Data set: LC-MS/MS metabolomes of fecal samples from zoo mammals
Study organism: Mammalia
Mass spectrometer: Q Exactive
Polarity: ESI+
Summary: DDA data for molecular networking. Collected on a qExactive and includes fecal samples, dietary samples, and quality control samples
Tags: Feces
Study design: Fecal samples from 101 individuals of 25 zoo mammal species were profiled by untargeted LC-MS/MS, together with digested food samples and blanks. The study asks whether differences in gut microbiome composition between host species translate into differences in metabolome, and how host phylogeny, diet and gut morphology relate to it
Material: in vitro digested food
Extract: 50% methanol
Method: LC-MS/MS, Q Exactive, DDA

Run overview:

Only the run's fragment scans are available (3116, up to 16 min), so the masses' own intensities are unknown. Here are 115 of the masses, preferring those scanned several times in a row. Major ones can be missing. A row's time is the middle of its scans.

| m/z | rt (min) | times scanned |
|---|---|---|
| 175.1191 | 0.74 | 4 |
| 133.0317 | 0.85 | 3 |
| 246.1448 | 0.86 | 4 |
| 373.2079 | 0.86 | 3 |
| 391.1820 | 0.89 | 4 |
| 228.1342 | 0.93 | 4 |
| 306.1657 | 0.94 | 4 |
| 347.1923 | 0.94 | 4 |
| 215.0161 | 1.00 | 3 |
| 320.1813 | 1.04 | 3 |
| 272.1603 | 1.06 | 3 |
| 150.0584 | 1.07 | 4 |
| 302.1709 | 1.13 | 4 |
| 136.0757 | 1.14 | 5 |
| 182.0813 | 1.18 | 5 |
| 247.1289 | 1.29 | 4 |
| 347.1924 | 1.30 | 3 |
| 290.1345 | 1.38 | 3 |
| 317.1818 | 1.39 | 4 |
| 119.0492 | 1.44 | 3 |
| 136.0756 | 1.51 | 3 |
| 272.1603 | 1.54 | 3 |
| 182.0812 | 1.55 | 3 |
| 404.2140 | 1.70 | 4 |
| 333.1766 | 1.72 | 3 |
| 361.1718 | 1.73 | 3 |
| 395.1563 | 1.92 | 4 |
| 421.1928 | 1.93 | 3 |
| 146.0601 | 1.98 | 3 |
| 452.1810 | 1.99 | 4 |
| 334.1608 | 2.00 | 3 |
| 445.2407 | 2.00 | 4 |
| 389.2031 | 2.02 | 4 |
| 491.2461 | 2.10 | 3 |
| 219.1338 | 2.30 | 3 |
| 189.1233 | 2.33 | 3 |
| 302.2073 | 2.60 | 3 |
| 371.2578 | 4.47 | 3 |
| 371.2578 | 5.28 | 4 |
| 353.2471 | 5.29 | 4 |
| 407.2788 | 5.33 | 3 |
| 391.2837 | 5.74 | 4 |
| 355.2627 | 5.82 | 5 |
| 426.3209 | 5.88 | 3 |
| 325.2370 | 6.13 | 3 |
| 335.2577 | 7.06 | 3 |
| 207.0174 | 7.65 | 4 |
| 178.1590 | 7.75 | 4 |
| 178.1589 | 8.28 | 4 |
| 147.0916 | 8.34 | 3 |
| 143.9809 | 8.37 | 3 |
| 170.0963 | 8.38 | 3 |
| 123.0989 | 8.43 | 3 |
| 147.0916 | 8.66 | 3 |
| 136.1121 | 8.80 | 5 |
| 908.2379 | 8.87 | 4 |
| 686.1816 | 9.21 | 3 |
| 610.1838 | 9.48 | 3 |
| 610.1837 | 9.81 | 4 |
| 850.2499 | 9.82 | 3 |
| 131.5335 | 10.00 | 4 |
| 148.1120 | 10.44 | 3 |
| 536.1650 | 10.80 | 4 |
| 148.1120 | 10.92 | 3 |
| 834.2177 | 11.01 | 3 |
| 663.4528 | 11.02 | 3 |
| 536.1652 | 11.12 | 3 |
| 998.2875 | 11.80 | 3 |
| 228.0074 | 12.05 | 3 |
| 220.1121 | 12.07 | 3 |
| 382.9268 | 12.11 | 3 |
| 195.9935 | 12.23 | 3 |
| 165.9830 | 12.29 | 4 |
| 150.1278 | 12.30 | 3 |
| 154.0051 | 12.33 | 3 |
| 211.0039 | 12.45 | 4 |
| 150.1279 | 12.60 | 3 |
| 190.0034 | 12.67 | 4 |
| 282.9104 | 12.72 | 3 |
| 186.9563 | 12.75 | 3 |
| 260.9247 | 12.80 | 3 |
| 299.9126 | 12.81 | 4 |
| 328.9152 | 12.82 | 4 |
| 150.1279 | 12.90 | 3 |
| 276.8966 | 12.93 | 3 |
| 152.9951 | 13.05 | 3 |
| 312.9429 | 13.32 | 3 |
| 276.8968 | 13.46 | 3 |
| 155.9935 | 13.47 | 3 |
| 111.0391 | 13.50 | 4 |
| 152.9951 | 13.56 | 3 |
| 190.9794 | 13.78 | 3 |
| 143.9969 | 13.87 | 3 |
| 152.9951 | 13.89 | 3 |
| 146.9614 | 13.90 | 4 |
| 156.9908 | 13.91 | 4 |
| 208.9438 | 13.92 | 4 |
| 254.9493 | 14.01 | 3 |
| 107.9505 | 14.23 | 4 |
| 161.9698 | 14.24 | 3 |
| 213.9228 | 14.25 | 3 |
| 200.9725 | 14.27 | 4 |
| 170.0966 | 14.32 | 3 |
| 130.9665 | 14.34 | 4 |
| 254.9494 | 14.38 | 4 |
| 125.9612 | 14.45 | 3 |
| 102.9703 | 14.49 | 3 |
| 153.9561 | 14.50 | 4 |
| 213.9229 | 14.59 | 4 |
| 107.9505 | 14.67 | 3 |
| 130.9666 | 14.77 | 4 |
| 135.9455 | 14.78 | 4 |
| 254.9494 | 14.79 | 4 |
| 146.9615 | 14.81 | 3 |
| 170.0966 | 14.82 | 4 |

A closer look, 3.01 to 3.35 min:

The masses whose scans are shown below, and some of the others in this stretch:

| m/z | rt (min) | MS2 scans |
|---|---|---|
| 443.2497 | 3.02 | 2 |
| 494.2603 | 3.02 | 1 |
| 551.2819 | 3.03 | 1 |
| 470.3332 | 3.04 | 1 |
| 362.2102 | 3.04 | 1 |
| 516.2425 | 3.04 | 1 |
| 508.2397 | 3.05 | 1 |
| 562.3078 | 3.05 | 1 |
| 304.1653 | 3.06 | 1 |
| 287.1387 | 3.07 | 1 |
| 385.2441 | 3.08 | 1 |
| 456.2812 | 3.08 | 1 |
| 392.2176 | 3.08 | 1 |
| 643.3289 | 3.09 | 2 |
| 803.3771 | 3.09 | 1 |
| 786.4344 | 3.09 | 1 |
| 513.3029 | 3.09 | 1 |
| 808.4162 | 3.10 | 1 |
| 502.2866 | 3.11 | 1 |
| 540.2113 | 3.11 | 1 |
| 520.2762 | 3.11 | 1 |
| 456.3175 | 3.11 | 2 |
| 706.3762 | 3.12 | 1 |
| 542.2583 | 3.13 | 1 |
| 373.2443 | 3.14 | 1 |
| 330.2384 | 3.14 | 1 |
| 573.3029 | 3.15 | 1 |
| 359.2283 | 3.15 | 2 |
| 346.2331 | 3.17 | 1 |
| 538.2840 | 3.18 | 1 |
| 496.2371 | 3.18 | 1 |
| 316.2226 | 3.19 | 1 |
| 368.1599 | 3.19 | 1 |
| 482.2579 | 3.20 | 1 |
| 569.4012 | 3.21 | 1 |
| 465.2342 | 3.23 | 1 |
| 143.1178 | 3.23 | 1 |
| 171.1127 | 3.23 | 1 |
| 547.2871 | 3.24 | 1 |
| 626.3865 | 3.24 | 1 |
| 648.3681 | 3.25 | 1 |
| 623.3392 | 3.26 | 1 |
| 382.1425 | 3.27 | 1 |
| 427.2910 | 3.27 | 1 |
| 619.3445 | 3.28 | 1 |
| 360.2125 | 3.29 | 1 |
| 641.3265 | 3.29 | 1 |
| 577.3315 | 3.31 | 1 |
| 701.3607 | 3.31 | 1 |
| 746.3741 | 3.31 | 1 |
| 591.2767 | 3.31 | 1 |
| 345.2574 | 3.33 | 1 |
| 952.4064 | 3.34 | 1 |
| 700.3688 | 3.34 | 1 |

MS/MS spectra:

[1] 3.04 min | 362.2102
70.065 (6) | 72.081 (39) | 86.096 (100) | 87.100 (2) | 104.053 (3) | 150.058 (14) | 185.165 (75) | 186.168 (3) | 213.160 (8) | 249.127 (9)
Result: Likely formula C16H31N3O4S ([M+H]+, ion C16H32N3O4S+). (p = 1.00). Likely class: Polypeptides.
Fragment ions:
- 249.127 = C10H21N2O3S+
- 213.160 = C11H21N2O2+
- 185.165 = C10H21N2O+
- 150.058 = C5H12NO2S+
- 86.096 = C5H12N+
- 72.081 = C4H10N+
- 70.065 = C4H8N+
Structure candidates for C16H31N3O4S [M+H]+, most likely first:
- Ile-Val-Met, CCC(C)C(N)C(=O)NC(C(=O)NC(CCSC)C(=O)O)C(C)C 0.19
- Leu-Val-Met, CSCCC(NC(=O)C(NC(=O)C(N)CC(C)C)C(C)C)C(=O)O 0.05
- Val-Ile-Met, CCC(C)C(NC(=O)C(N)C(C)C)C(=O)NC(CCSC)C(=O)O 0.04
- none of these 0.72

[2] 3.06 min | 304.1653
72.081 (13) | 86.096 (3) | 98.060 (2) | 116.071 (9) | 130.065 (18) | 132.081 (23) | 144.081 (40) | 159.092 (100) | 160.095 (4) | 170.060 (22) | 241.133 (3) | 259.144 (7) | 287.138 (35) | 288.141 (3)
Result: Likely tryptophylvaline, CC(C)C(NC(=O)C(N)Cc1c[nH]c2ccccc12)C(=O)O or a close isomer (C16H21N3O3, [M+H]+). (p = 0.75). Likely class: Carboxylic acids and derivatives.
Fragment ions:
- 287.138 = C16H19N2O3+ loss of NH3
- 259.144 = C15H19N2O2+ loss of CH3NO
- 170.060 = C11H8NO+
- 159.092 = C10H11N2+
- 144.081 = C10H10N+
- 132.081 = C9H10N+
- 130.065 = C9H8N+
- 116.071 = C5H10NO2+
- 72.081 = C4H10N+

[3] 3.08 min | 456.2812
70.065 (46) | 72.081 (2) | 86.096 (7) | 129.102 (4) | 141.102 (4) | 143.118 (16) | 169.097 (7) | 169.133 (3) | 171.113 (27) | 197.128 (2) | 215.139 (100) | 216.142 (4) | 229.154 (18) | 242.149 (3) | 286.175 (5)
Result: [M+H]+ of C21H37N5O6; a weak lead is CC(N)C(=O)NC(C)C(=O)N1CCCC1C(=O)NC(C(=O)NC(C(=O)O)C(C)C)C(C)C or something close to it. (p = 0.51). Likely class: Polypeptides.
Fragment ions:
- 286.175 = C13H24N3O4+
- 229.154 = C11H21N2O3+
- 215.139 = C10H19N2O3+
- 171.113 = C8H15N2O2+
- 169.097 = C8H13N2O2+
- 143.118 = C7H15N2O+
- 141.102 = C7H13N2O+
- 86.096 = C5H12N+
- 70.065 = C4H8N+

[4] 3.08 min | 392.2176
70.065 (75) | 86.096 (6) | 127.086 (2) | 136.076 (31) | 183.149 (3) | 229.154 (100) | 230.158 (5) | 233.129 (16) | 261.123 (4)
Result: [M+H]+ of C20H29N3O5; a weak lead is Tyr-Pro-Ile, CCC(C)C(NC(=O)C1CCCN1C(=O)C(N)Cc1ccc(O)cc1)C(=O)O or something close to it. (p = 0.53).
Fragment ions:
- 261.123 = C14H17N2O3+
- 233.129 = C13H17N2O2+
- 229.154 = C11H21N2O3+
- 136.076 = C8H10NO+
- 86.096 = C5H12N+
- 70.065 = C4H8N+
Structure candidates for C20H29N3O5 [M+H]+, most likely first:
- Tyr-Pro-Ile, CCC(C)C(NC(=O)C1CCCN1C(=O)C(N)Cc1ccc(O)cc1)C(=O)O 0.19
- Tyr-Pro-Leu, CC(C)CC(NC(=O)C1CCCN1C(=O)C(N)Cc1ccc(O)cc1)C(=O)O 0.18
- none of these 0.63

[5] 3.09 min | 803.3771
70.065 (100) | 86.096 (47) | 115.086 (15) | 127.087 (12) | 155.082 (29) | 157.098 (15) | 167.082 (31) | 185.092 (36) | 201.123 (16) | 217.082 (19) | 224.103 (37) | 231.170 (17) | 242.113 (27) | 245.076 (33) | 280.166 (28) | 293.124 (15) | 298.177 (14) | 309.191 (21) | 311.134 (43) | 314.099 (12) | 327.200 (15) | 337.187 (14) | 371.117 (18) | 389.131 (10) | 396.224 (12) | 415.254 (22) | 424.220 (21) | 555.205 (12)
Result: Likely formula C33H54N8O15 ([M+H]+, ion C33H55N8O15+). (p = 0.88). Likely class: Polypeptides.
Fragment ions:
- 396.224 = C18H30N5O5+
- 293.124 = C13H17N4O4+
- 280.166 = C14H22N3O3+
- 245.076 = C9H13N2O6+
- 242.113 = C10H16N3O4+
- 231.170 = C11H23N2O3+
- 224.103 = C10H14N3O3+
- 201.123 = C9H17N2O3+
- 185.092 = C8H13N2O3+
- 167.082 = C8H11N2O2+
- 157.098 = C7H13N2O2+
- 155.082 = C7H11N2O2+
- 127.087 = C6H11N2O+
- 115.086 = C5H11N2O+
- 86.096 = C5H12N+
- 70.065 = C4H8N+

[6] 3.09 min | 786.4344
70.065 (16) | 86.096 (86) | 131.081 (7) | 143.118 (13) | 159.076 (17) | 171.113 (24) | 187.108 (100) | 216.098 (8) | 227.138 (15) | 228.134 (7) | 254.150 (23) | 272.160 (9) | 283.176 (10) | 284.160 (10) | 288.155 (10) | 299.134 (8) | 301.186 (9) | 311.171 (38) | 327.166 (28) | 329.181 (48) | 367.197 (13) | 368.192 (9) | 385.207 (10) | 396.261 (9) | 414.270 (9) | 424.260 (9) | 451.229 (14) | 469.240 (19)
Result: Ion formula probably C34H60N9O12+. (p = 0.59).
Fragment ions:
- 424.260 = C25H34N3O3+
- 301.186 = C13H25N4O4+
- 288.155 = C12H22N3O5+
- 284.160 = C13H22N3O4+
- 272.160 = C12H22N3O4+
- 254.150 = C12H20N3O3+
- 228.134 = C10H18N3O3+
- 227.138 = C11H19N2O3+
- 216.098 = C8H14N3O4+
- 187.108 = C8H15N2O3+
- 171.113 = C8H15N2O2+
- 159.076 = C6H11N2O3+
- 143.118 = C7H15N2O+
- 131.081 = C5H11N2O2+
- 86.096 = C5H12N+
- 70.065 = C4H8N+

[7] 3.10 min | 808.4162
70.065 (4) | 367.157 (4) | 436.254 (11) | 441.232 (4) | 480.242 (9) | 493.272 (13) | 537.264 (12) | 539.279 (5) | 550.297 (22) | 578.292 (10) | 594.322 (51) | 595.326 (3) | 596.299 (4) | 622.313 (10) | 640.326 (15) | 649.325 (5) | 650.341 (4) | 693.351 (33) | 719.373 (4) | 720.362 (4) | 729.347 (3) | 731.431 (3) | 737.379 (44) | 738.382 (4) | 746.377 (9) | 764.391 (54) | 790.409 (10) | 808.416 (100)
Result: Ion formula probably C34H59N9NaO12+. (p = 0.60).
Fragment ions:
- 808.416 = precursor
- 790.409 = C34H57N9NaO11+ loss of H2O
- 737.379 = C31H54N8NaO11+ loss of C3H5NO
- 731.431 = C32H59N8O11+ loss of C2NNaO
- 719.373 = C33H51N8O10+
- 70.065 = C4H8N+

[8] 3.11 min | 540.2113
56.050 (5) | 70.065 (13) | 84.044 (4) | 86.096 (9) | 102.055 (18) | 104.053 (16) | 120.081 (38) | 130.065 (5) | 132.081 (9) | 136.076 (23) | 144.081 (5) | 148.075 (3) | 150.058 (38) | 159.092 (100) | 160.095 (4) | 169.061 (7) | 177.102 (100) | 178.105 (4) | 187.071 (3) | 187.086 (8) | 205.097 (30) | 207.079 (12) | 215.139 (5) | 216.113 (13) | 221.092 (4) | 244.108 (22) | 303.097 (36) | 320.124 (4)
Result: Likely formula C23H33N5O8S ([M+H]+, ion C23H34N5O8S+). (p = 0.91). Likely class: Polypeptides. This scan alone may not settle the call.
Fragment ions:
- 221.092 = C11H13N2O3+
- 216.113 = C12H14N3O+
- 215.139 = C10H19N2O3+
- 205.097 = C11H13N2O2+
- 187.086 = C11H11N2O+
- 177.102 = C10H13N2O+
- 169.061 = C7H9N2O3+
- 159.092 = C10H11N2+
- 150.058 = C5H12NO2S+
- 144.081 = C10H10N+
- 136.076 = C8H10NO+
- 132.081 = C9H10N+
- 130.065 = C9H8N+
- 120.081 = C8H10N+
- 104.053 = C4H10NS+
- 102.055 = C4H8NO2+
- 86.096 = C5H12N+
- 84.044 = C4H6NO+
- 70.065 = C4H8N+
- 56.050 = C3H6N+
Structure candidates for C23H33N5O8S [M+H]+, most likely first:
- CSCCC(NC(=O)CNC(=O)C(CCC(=O)O)NC(=O)C(Cc1ccccc1)NC(=O)CN)C(=O)O (in silico) 0.19
- none of these 0.81

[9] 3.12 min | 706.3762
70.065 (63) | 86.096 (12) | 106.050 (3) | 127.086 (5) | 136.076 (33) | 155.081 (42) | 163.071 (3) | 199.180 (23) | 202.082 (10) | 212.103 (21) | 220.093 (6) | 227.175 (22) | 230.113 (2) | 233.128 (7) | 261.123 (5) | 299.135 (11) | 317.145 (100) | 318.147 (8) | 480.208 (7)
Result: Low-mass fragments fit 155.081 C7H11N2O2+, 136.076 C8H10NO+, 127.086 C6H11N2O+, 86.096 C5H12N+, 70.065 C4H8N+. Commonly read as 136.076 (tyrosine immonium), 70.065 (proline immonium), though other structures fit.

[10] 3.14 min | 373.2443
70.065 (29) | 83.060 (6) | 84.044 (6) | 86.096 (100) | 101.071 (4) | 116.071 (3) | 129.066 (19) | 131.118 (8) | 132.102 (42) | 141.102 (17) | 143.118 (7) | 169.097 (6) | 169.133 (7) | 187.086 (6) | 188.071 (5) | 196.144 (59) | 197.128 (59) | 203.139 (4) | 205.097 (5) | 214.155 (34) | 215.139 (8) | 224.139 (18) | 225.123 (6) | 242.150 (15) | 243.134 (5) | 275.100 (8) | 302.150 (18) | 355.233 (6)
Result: Likely formula C17H32N4O5 ([M+H]+, ion C17H33N4O5+). (p = 0.95).
Fragment ions:
- 355.233 = C17H31N4O4+ loss of H2O
- 243.134 = C11H19N2O4+
- 242.150 = C11H20N3O3+
- 225.123 = C11H17N2O3+
- 224.139 = C11H18N3O2+
- 215.139 = C10H19N2O3+
- 214.155 = C10H20N3O2+
- 205.097 = C11H13N2O2+
- 197.128 = C10H17N2O2+
- 196.144 = C10H18N3O+
- 188.071 = C11H10NO2+
- 187.086 = C11H11N2O+
- 169.133 = C9H17N2O+
- 169.097 = C8H13N2O2+
- 143.118 = C7H15N2O+
- 141.102 = C7H13N2O+
- 132.102 = C6H14NO2+
- 131.118 = C6H15N2O+
- 129.066 = C5H9N2O2+
- 86.096 = C5H12N+
- 84.044 = C4H6NO+
- 83.060 = C4H7N2+
- 70.065 = C4H8N+
Structure candidates for C17H32N4O5 [M+H]+, most likely first:
- Gln-Ile-Leu, CCC(C)C(NC(=O)C(N)CCC(N)=O)C(=O)NC(CC(C)C)C(=O)O 0.08
- Gln-Leu-Ile, CCC(C)C(NC(=O)C(CC(C)C)NC(=O)C(N)CCC(N)=O)C(=O)O 0.05
- Gln-Leu-Leu, CC(C)CC(NC(=O)C(CC(C)C)NC(=O)C(N)CCC(N)=O)C(=O)O 0.05
- none of these 0.82

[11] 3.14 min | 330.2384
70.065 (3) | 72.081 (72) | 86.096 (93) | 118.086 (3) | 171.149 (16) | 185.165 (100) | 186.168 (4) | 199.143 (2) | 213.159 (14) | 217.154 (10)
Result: Likely formula C16H31N3O4 ([M+H]+, ion C16H32N3O4+). (p = 0.99).
Fragment ions:
- 217.154 = C10H21N2O3+
- 213.159 = C11H21N2O2+
- 185.165 = C10H21N2O+
- 171.149 = C9H19N2O+
- 86.096 = C5H12N+
- 72.081 = C4H10N+
Structure candidates for C16H31N3O4 [M+H]+, most likely first:
- Leu-Val-Val, CC(C)CC(N)C(=O)NC(C(=O)NC(C(=O)O)C(C)C)C(C)C 0.11
- Ile-Val-Val, CCC(C)C(N)C(=O)NC(C(=O)NC(C(=O)O)C(C)C)C(C)C 0.05
- Val-Ile-Val, CCC(C)C(NC(=O)C(N)C(C)C)C(=O)NC(C(=O)O)C(C)C 0.05
- Val-Leu-Val, CC(C)CC(NC(=O)C(N)C(C)C)C(=O)NC(C(=O)O)C(C)C 0.03
- none of these 0.76

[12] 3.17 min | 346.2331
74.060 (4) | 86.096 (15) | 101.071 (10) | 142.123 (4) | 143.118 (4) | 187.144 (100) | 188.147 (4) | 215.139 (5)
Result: Likely formula C16H31N3O5 ([M+H]+, ion C16H32N3O5+). (p = 0.96). Likely class: Polypeptides.
Fragment ions:
- 215.139 = C10H19N2O3+
- 187.144 = C9H19N2O2+
- 101.071 = C4H9N2O+
- 86.096 = C5H12N+
- 74.060 = C3H8NO+
Structure candidates for C16H31N3O5 [M+H]+, most likely first:
- Thr-Ile-Ile, CCC(C)C(NC(=O)C(NC(=O)C(N)C(C)O)C(C)CC)C(=O)O 0.13
- Thr-Ile-Leu, CCC(C)C(NC(=O)C(N)C(C)O)C(=O)NC(CC(C)C)C(=O)O 0.07
- Thr-Leu-Ile, CCC(C)C(NC(=O)C(CC(C)C)NC(=O)C(N)C(C)O)C(=O)O 0.05
- none of these 0.75

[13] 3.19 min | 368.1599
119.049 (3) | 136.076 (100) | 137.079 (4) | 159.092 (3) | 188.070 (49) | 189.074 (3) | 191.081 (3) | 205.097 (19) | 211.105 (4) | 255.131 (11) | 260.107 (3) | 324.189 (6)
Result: Likely YW dipeptide, NC(Cc1ccc(O)cc1)C(=O)NC(Cc1c[nH]c2ccccc12)C(=O)O or a close isomer (C20H21N3O4, [M+H]+). (p = 0.74). Likely class: Carboxylic acids and derivatives.
Fragment ions:
- 205.097 = C11H13N2O2+
- 188.070 = C11H10NO2+
- 136.076 = C8H10NO+

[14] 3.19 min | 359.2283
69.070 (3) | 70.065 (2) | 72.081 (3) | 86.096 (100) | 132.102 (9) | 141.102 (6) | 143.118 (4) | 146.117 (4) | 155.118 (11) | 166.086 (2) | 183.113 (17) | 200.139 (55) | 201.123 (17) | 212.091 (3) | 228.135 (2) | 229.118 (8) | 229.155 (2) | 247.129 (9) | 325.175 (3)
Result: [M+H]+ of C16H30N4O5; a weak lead is Asn-Leu-Ile, CCC(C)C(NC(=O)C(CC(C)C)NC(=O)C(N)CC(N)=O)C(=O)O or something close to it. (p = 0.52). Likely class: Polypeptides.
Fragment ions:
- 247.129 = C10H19N2O5+
- 229.118 = C10H17N2O4+
- 201.123 = C9H17N2O3+
- 200.139 = C9H18N3O2+
- 183.113 = C9H15N2O2+
- 155.118 = C8H15N2O+
- 141.102 = C7H13N2O+
- 132.102 = C6H14NO2+
- 86.096 = C5H12N+

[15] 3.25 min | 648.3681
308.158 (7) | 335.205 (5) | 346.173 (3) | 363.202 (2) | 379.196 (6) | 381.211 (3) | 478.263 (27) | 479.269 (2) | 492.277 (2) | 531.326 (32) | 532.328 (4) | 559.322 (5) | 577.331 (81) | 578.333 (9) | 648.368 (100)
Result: Likely formula C29H51N7O8 ([M+Na]+, ion C29H51N7NaO8+). (p = 0.86). Likely class: Polypeptides.
Fragment ions:
- 648.368 = precursor
- 577.331 = C26H46N6NaO7+ loss of C3H5NO
- 531.326 = C25H44N6NaO5+
- 379.196 = C16H28N4NaO5+
- 308.158 = C13H23N3NaO4+

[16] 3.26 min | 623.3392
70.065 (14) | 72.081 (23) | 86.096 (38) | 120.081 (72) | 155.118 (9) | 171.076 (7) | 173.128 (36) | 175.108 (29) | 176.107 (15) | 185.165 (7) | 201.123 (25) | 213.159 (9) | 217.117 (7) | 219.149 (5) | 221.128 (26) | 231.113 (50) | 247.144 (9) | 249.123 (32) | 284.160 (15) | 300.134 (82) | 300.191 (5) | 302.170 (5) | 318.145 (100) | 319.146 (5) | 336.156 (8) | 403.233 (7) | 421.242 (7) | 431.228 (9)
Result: Ion formula probably C29H47N6O9+. This ion alone may not settle the call. (p = 0.55).
Fragment ions:
- 421.242 = C20H37O9+
- 336.156 = C16H22N3O5+
- 318.145 = C16H20N3O4+
- 302.170 = C13H24N3O5+
- 300.191 = C14H26N3O4+
- 300.134 = C16H18N3O3+
- 284.160 = C13H22N3O4+
- 249.123 = C13H17N2O3+
- 247.144 = C14H19N2O2+
- 231.113 = C13H15N2O2+
- 221.128 = C12H17N2O2+
- 219.149 = C13H19N2O+
- 213.159 = C11H21N2O2+
- 201.123 = C9H17N2O3+
- 185.165 = C10H21N2O+
- 176.107 = C11H14NO+
- 175.108 = C7H15N2O3+
- 173.128 = C8H17N2O2+
- 171.076 = C7H11N2O3+
- 155.118 = C8H15N2O+
- 120.081 = C8H10N+
- 86.096 = C5H12N+
- 72.081 = C4H10N+
- 70.065 = C4H8N+

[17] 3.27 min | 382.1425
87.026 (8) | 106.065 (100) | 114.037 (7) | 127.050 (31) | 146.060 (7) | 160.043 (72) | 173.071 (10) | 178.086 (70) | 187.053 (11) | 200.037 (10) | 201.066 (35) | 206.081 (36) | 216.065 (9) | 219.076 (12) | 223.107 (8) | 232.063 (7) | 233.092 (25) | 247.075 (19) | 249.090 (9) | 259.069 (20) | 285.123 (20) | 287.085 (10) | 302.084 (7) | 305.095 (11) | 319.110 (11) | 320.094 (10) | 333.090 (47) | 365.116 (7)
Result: Likely formula C17H23N3O5S ([M+H]+, ion C17H24N3O5S+). (p = 0.81). Likely class: Carboxylic acids and derivatives.
Fragment ions:
- 365.116 = C17H21N2O5S+ loss of NH3
- 333.090 = C16H17N2O4S+
- 320.094 = C16H18NO4S+ loss of CH6N2O
- 319.110 = C16H19N2O3S+ loss of CH5NO2
- 305.095 = C15H17N2O3S+ loss of C2H7NO2
- 302.084 = C16H16NO3S+
- 287.085 = C15H15N2O2S+
- 285.123 = C16H17N2O3+
- 249.090 = C9H17N2O4S+
- 247.075 = C9H15N2O4S+
- 233.092 = C12H13N2O3+
- 232.063 = C9H14NO4S+
- 223.107 = C11H15N2O3+
- 219.076 = C11H11N2O3+
- 206.081 = C11H12NO3+
- 201.066 = C11H9N2O2+
- 200.037 = C8H10NO3S+
- 178.086 = C10H12NO2+
- 173.071 = C10H9N2O+
- 160.043 = C6H10NO2S+
- 146.060 = C9H8NO+
- 127.050 = C5H7N2O2+
- 114.037 = C5H8NS+
- 106.065 = C7H8N+
- 87.026 = C4H7S+
Structure candidates for C17H23N3O5S [M+H]+, most likely first:
- COC(=O)C(NC(=O)C(N)c1ccccc1)C1NC(C(=O)O)C(C)(C)S1 (in silico) 0.14
- none of these 0.86

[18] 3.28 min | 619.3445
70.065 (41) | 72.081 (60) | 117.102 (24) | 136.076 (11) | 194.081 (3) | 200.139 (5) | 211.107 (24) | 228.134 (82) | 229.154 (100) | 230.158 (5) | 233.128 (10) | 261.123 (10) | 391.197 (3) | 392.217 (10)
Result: [M+H]+ of C30H46N6O8; a weak lead is CCC(C)C(NC(=O)C(Cc1ccc(O)cc1)NC(=O)C(CCC(N)=O)NC(=O)C1CCCN1C(=O)C(N)C(C)C)C(=O)O or something close to it. (p = 0.52). Likely class: Polypeptides.
Fragment ions:
- 392.217 = C20H30N3O5+
- 261.123 = C14H17N2O3+
- 233.128 = C13H17N2O2+
- 229.154 = C11H21N2O3+
- 228.134 = C10H18N3O3+
- 211.107 = C10H15N2O3+
- 200.139 = C9H18N3O2+
- 136.076 = C8H10NO+
- 117.102 = C5H13N2O+
- 72.081 = C4H10N+
- 70.065 = C4H8N+

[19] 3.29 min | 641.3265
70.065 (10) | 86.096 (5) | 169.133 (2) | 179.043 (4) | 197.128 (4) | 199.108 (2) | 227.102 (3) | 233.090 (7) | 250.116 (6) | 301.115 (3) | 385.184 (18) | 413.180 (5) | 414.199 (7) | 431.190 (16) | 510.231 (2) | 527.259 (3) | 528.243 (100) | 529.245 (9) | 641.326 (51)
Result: Appears at about the same time as scan 18, and together they fit one molecule, C30H46N6O8, as [M+H]+ there and [M+Na]+ here. That would make the ion C30H46N6NaO8+.
Fragment ions:
- 641.326 = precursor
- 528.243 = C24H35N5NaO7+
- 413.180 = C19H26N4NaO5+
- 250.116 = C10H17N3NaO3+
- 233.090 = C10H14N2NaO3+
- 179.043 = C6H8N2NaO3+
- 86.096 = C5H12N+
- 70.065 = C4H8N+

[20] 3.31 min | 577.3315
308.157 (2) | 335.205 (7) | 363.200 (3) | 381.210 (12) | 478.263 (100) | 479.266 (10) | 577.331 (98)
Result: Likely formula C26H46N6O7 ([M+Na]+, ion C26H46N6NaO7+). (p = 0.99). Likely class: Polypeptides.
Fragment ions:
- 577.331 = precursor
- 478.263 = C21H37N5NaO6+ loss of C5H9NO
- 335.205 = C15H28N4NaO3+

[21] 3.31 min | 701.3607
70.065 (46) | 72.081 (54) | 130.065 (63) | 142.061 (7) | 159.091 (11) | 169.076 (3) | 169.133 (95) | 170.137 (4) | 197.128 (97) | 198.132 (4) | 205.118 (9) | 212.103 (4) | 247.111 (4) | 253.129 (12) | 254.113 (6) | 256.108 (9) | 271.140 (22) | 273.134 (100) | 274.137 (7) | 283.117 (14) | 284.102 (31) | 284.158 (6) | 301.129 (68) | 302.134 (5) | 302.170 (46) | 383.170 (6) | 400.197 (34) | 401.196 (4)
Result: Likely formula C33H48N8O9 ([M+H]+, ion C33H49N8O9+). (p = 0.98). Likely class: Polypeptides.
Fragment ions:
- 302.170 = C13H24N3O5+
- 284.102 = C15H14N3O3+
- 283.117 = C14H19O6+
- 273.134 = C14H17N4O2+
- 271.140 = C11H19N4O4+
- 256.108 = C14H14N3O2+
- 254.113 = C11H16N3O4+
- 253.129 = C11H17N4O3+
- 212.103 = C9H14N3O3+
- 205.118 = C8H17N2O4+
- 197.128 = C10H17N2O2+
- 169.133 = C9H17N2O+
- 159.091 = C10H11N2+
- 142.061 = C5H8N3O2+
- 130.065 = C9H8N+
- 72.081 = C4H10N+
- 70.065 = C4H8N+
Structure candidates for C33H48N8O9 [M+H]+, most likely first:
- CC(C)C(NC(=O)C1CCCN1C(=O)C(NC(=O)C(Cc1c[nH]c2ccccc12)NC(=O)C(N)CC(N)=O)C(C)C)C(=O)NC(CO)C(=O)O (in silico) 0.13
- none of these 0.87

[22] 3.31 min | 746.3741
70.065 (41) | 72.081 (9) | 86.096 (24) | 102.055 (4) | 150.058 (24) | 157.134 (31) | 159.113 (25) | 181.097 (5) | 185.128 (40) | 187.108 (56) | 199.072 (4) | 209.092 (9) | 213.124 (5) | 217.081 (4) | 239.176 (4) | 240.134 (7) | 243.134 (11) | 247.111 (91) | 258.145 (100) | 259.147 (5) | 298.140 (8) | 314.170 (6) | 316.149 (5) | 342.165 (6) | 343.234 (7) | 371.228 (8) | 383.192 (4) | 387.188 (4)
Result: Composition C32H56N7O11S+; not identified further. (p = 0.92). Likely class: Carboxylic acids and derivatives.
Fragment ions:
- 343.234 = C16H31N4O4+
- 342.165 = C15H24N3O6+
- 316.149 = C13H22N3O6+
- 258.145 = C11H20N3O4+
- 243.134 = C11H19N2O4+
- 240.134 = C11H18N3O3+
- 213.124 = C10H17N2O3+
- 209.092 = C10H13N2O3+
- 187.108 = C8H15N2O3+
- 185.128 = C9H17N2O2+
- 181.097 = C9H13N2O2+
- 159.113 = C7H15N2O2+
- 157.134 = C8H17N2O+
- 150.058 = C5H12NO2S+
- 86.096 = C5H12N+
- 72.081 = C4H10N+
- 70.065 = C4H8N+

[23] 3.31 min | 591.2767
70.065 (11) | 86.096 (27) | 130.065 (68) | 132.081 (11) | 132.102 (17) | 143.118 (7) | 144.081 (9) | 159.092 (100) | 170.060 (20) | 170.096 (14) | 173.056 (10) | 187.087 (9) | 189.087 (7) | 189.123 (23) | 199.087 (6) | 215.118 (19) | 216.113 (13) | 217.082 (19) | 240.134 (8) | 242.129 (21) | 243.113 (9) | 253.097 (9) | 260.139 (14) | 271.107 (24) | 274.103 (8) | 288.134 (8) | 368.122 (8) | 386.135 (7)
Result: Candidate ion formulas, none certain: C27H39N6O9+ 0.27. Low-mass fragments fit 173.056 C6H9N2O4+, 170.096 C12H12N+, 159.092 C10H11N2+, 144.081 C10H10N+, 143.118 C7H15N2O+, 132.102 C6H14NO2+, 132.081 C9H10N+, 130.065 C9H8N+, 86.096 C5H12N+, 70.065 C4H8N+. Commonly read as 159.092 (tryptophan immonium), 130.065 (indole methylene), 86.096 (leucine or isoleucine immonium), though other structures fit.

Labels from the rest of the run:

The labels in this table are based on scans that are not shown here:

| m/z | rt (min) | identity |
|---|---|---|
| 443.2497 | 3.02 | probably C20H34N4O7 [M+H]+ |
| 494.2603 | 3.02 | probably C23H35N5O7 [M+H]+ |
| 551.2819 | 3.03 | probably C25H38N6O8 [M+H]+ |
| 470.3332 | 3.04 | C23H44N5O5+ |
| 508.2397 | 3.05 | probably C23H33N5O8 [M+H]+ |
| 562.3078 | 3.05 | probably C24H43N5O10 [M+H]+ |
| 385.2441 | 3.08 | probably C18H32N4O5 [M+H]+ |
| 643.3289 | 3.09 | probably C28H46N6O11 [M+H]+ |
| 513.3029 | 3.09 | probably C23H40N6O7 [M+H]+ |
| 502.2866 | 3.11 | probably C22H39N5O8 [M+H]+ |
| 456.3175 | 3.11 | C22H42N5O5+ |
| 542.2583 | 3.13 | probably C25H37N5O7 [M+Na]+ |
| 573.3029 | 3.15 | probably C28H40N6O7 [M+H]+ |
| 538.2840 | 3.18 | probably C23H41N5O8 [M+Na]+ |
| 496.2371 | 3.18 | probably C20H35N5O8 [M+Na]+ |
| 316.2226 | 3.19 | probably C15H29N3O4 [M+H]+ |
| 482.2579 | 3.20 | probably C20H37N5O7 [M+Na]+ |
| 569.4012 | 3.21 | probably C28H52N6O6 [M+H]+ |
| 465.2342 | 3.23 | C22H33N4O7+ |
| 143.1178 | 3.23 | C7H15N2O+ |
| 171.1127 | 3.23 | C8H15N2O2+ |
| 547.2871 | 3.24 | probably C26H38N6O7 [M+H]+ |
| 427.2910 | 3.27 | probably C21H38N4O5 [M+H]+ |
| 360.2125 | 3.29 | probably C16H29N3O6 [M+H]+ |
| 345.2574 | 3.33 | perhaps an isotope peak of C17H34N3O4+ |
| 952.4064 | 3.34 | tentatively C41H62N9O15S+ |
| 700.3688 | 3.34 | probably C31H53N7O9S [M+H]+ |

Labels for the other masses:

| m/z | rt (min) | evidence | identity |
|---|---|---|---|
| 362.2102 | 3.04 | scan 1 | probably C16H31N3O4S [M+H]+ |
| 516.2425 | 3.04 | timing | probably [M+Na]+ of the molecule that gives 494.2603 (C23H35N5O7) |
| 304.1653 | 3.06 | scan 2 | likely tryptophylvaline or an isomer, C16H21N3O3 [M+H]+ |
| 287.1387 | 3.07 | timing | probably [M+H-NH3]+ of the molecule that gives 304.1653 (likely tryptophylvaline or an isomer) |
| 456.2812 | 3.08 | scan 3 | tentatively CC(N)C(=O)NC(C)C(=O)N1CCCC1C(=O)NC(C(=O)NC(C(=O)O)C(C)C)C(C)C or an isomer, C21H37N5O6 [M+H]+ |
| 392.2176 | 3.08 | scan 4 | tentatively Tyr-Pro-Ile or an isomer, C20H29N3O5 [M+H]+ |
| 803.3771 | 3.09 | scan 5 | probably C33H54N8O15 [M+H]+ |
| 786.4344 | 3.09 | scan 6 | tentatively C34H60N9O12+ |
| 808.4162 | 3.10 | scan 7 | tentatively C34H59N9NaO12+ |
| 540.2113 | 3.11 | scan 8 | probably C23H33N5O8S [M+H]+ |
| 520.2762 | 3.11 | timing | probably [M+H]+ of the molecule that gives 542.2583 (C25H37N5O7) |
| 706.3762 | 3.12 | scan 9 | unknown |
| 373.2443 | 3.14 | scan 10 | probably C17H32N4O5 [M+H]+ |
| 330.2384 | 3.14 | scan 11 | probably C16H31N3O4 [M+H]+ |
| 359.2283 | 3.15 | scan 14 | tentatively Asn-Leu-Ile or an isomer, C16H30N4O5 [M+H]+ |
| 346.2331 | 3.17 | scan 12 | probably C16H31N3O5 [M+H]+ |
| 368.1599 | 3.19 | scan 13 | likely YW dipeptide or an isomer, C20H21N3O4 [M+H]+ |
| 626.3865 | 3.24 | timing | probably [M+H]+ of the molecule that gives 648.3681 (C29H51N7O8) |
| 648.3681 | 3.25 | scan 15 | probably C29H51N7O8 [M+Na]+ |
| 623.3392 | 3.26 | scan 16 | tentatively C29H47N6O9+ |
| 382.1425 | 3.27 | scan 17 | probably C17H23N3O5S [M+H]+ |
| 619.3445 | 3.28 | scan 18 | tentatively CCC(C)C(NC(=O)C(Cc1ccc(O)cc1)NC(=O)C(CCC(N)=O)NC(=O)C1CCCN1C(=O)C(N)C(C)C)C(=O)O or an isomer, C30H46N6O8 [M+H]+ |
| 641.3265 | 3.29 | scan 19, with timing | probably [M+Na]+ of the molecule that gives 619.3445 (C30H46N6O8) |
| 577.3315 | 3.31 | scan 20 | probably C26H46N6O7 [M+Na]+ |
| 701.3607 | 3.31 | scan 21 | probably C33H48N8O9 [M+H]+ |
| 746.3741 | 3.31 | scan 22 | C32H56N7O11S+ |
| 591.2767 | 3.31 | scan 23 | unknown |

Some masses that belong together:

- At 3.02 min, 2 masses probably come from one molecule, C23H35N5O7: 494.2603 [M+H]+ and 516.2425 [M+Na]+.
- At 3.06 min, 2 masses probably come from one molecule, likely tryptophylvaline or an isomer (C16H21N3O3): 304.1653 [M+H]+ and 287.1387 [M+H-NH3]+.
- At 3.13 min, 2 masses probably come from one molecule, C25H37N5O7: 542.2583 [M+Na]+ and 520.2762 [M+H]+.
- At 3.25 min, 2 masses probably come from one molecule, C29H51N7O8: 648.3681 [M+Na]+ and 626.3865 [M+H]+.
- At 3.28 min, 2 masses probably come from one molecule, tentatively CCC(C)C(NC(=O)C(Cc1ccc(O)cc1)NC(=O)C(CCC(N)=O)NC(=O)C1CCCN1C(=O)C(N)C(C)C)C(=O)O or an isomer (C30H46N6O8): 619.3445 [M+H]+ and 641.3265 [M+Na]+.